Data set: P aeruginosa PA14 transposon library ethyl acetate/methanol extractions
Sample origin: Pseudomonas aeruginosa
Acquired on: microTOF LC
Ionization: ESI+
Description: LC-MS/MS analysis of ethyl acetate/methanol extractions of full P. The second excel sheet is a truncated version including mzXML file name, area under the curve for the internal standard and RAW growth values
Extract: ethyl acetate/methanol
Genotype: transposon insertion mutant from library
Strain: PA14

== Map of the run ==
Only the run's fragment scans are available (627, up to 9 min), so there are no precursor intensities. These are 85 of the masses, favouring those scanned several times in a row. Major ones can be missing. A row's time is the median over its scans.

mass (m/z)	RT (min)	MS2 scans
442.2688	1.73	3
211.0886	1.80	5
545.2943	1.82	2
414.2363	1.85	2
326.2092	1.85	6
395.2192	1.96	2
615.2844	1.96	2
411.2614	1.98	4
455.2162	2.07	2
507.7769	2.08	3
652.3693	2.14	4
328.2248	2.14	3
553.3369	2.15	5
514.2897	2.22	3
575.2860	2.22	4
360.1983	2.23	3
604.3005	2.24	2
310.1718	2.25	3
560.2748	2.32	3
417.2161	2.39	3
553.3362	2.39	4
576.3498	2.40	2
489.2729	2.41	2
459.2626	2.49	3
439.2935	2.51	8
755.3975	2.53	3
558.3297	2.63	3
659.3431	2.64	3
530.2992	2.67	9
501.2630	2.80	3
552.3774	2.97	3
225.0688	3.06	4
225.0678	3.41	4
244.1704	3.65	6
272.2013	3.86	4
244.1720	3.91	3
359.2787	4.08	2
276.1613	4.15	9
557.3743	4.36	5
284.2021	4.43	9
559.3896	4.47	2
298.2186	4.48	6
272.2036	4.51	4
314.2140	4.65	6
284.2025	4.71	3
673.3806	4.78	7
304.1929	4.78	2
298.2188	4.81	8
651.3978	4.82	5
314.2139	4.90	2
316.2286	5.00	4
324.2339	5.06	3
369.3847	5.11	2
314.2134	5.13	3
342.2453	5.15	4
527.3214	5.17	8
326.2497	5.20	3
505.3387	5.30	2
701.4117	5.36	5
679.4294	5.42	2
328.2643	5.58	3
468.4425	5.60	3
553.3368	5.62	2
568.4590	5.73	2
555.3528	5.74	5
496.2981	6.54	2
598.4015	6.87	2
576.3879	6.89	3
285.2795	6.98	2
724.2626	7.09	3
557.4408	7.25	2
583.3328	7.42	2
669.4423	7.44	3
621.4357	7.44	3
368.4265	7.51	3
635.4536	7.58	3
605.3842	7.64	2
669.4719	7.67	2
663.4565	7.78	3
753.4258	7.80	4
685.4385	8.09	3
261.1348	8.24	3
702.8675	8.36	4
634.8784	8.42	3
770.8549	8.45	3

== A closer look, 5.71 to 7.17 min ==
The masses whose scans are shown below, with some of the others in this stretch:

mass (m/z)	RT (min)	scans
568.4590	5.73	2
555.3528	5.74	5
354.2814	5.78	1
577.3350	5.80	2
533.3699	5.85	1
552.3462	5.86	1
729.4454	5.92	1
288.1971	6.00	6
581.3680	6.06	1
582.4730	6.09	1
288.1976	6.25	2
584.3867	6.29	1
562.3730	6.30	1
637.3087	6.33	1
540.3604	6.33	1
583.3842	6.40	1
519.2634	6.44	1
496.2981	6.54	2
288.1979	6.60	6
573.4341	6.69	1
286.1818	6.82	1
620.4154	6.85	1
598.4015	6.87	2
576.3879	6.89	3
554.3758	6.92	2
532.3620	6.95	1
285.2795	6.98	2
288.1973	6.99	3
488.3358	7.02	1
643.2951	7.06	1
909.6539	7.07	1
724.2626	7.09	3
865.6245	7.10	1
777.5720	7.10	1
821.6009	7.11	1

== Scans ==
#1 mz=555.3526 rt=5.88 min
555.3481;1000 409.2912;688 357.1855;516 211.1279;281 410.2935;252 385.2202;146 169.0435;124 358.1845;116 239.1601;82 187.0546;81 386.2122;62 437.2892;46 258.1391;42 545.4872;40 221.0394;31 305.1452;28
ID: Losses from the precursor: C6H10O4 to 409.2912. Tentatively CCCCCCCCCC(CC(=O)O)OC(=O)CC(CCCCCCC)OC1OC(C)C(O)C(O)C1O or a related isomer (C28H52O9, [M+Na]+). Class: Fatty Acyls.
Chance of each structure for C28H52O9 [M+Na]+:
  CCCCCCCCCC(CC(=O)O)OC(=O)CC(CCCCCCC)OC1OC(C)C(O)C(O)C1O (0.40)
  CCCCCCCCCC(CC(=O)OC(CCCCCCC)CC(=O)O)OC1OC(C)C(O)C(O)C1O (0.15)
  none of these (0.45)

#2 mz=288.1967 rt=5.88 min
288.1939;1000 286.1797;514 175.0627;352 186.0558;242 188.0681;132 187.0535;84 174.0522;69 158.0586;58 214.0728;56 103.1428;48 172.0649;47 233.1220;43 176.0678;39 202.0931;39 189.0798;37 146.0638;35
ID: Composition C18H26NO2+; not identified further.

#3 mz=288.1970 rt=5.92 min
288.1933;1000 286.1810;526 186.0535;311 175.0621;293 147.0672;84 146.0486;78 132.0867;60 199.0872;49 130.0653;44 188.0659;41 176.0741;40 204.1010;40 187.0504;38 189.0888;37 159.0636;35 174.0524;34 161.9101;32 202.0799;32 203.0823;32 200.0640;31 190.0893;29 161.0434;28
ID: Assigned ions: 204.1010 C12H14NO2+, 189.0888 C12H13O2+, 130.0653 C9H8N+. Composition C18H26NO2+; not identified further.

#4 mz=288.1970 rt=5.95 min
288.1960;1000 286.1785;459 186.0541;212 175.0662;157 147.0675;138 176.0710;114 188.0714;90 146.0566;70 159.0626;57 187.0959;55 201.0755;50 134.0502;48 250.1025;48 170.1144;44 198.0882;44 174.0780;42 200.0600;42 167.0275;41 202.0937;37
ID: Composition C18H26NO2+; not identified further. A better scan would help confirm this.

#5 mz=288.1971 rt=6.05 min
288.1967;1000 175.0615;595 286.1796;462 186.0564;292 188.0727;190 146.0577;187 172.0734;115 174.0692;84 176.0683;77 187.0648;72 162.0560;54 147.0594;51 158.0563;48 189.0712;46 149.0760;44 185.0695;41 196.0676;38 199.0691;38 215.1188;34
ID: Composition C18H26NO2+; not identified further.

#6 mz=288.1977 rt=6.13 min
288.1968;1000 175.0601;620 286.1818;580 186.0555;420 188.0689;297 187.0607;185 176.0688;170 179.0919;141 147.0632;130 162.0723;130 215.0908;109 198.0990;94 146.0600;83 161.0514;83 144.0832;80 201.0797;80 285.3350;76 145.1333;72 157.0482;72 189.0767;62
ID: Reads as calcium adduct ion (CaC17H30N+).

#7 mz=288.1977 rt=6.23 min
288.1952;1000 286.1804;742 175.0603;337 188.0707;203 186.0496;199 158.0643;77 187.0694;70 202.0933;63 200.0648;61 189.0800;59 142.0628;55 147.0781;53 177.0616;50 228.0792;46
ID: Reads as calcium adduct ion (CaC17H30N+).

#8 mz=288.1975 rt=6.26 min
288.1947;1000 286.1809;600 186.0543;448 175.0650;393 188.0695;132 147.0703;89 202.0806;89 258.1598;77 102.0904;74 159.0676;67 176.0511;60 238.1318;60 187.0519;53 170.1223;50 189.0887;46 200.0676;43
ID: Reads as calcium adduct ion (CaC17H30N+).

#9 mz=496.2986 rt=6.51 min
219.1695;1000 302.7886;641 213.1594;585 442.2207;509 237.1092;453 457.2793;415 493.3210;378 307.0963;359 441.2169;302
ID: Best ion formula, uncertain: C28H44NNaO3P+. This ion alone may not settle the call.

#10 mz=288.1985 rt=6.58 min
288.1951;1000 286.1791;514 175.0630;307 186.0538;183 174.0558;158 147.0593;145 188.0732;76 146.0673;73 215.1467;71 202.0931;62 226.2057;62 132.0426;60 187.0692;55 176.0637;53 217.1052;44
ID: Reads as calcium adduct ion (CaC17H30N+).

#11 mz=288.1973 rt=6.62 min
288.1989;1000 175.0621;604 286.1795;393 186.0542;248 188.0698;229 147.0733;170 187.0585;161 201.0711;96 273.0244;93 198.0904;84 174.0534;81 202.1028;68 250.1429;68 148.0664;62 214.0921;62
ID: Best ion formula, uncertain: C18H26NO2+. A better scan would help confirm this.

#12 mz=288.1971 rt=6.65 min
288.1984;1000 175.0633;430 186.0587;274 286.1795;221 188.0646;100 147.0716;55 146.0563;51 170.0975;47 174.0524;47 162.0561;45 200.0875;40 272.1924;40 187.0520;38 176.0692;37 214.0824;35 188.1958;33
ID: Composition C18H26NO2+; not identified further.

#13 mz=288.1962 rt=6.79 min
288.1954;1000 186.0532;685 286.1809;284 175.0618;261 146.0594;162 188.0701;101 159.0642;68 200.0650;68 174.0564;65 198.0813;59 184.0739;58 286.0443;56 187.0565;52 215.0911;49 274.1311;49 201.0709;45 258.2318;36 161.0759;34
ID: Best ion formula, uncertain: C18H26NO2+. A better scan would help confirm this.

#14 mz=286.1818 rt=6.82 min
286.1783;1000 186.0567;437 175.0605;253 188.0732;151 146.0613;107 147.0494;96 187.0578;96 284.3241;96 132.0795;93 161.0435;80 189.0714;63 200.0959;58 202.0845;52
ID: C18H24NO2+; most likely C18H23NO2 as [M+H]+. No structure assigned.

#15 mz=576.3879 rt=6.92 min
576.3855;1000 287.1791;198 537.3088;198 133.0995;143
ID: Fragment formulas: 287.1791 C22H23+, 133.0995 C10H13+. Tentatively Discodermolide, C=CC=CC(C)C(OC(N)=O)C(C)C(O)C(C)CC(C)=CC(C)C(O)C(C)C=CC(O)CC1OC(=O)C(C)C(O)C1C or a related isomer (C33H55NO8, [M+H-H2O]+).

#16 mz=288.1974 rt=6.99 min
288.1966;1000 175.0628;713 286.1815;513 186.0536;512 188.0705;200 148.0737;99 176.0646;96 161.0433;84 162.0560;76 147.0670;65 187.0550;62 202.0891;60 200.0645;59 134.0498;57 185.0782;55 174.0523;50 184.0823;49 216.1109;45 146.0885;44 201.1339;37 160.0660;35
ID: Reads as calcium adduct ion (CaC17H30N+).

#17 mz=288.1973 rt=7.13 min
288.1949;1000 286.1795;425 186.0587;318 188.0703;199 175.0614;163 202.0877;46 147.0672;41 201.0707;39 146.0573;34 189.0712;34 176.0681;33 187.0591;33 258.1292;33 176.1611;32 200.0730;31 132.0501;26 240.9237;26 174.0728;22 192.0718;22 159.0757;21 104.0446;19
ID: Reads as calcium adduct ion (CaC17H30N+).

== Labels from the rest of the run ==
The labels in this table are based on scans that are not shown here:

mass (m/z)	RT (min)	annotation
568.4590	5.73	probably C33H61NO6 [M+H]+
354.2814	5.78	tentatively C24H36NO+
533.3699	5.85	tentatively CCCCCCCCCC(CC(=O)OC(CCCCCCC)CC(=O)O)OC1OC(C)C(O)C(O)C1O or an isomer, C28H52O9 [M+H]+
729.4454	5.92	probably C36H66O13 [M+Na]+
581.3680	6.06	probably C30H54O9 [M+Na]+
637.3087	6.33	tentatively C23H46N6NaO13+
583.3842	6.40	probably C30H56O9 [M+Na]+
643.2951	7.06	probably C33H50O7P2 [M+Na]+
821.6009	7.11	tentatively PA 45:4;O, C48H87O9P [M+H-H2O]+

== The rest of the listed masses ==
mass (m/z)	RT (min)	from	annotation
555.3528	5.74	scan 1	tentatively CCCCCCCCCC(CC(=O)O)OC(=O)CC(CCCCCCC)OC1OC(C)C(O)C(O)C1O or an isomer, C28H52O9 [M+Na]+
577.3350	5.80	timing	probably [M+2Na-H]+ of the molecule that gives 555.3528 (C28H52O9)
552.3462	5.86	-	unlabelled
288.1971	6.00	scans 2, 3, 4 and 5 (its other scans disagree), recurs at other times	probably C18H26NO2+ (perhaps background, or a peak's tail)
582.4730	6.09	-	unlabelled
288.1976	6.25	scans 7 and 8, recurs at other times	probably a calcium adduct ion (perhaps background, or a peak's tail)
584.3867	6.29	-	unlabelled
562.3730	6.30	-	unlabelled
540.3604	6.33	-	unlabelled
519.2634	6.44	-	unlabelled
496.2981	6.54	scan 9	tentatively C28H44NNaO3P+
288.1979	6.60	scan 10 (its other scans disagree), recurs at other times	probably a calcium adduct ion (perhaps background, or a peak's tail)
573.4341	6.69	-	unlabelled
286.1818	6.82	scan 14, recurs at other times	probably C18H23NO2 [M+H]+ (perhaps background, or a peak's tail)
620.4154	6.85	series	probably an ethoxylated polymer, one of a series with steps of C2H4O
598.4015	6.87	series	probably an ethoxylated polymer, one of a series with steps of C2H4O
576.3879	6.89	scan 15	tentatively Discodermolide or an isomer, C33H55NO8 [M+H-H2O]+, though it lies in a PEG-type series
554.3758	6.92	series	probably an ethoxylated polymer, one of a series with steps of C2H4O
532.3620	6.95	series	probably an ethoxylated polymer, one of a series with steps of C2H4O
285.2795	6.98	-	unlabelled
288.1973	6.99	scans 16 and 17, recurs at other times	probably a calcium adduct ion (perhaps background, or a peak's tail)
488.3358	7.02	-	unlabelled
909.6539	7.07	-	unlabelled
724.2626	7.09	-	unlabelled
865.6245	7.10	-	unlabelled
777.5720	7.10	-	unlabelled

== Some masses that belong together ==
- At 5.74 min, 2 masses probably come from one molecule, tentatively CCCCCCCCCC(CC(=O)O)OC(=O)CC(CCCCCCC)OC1OC(C)C(O)C(O)C1O or an isomer (C28H52O9): 555.3528 [M+Na]+ and 577.3350 [M+2Na-H]+.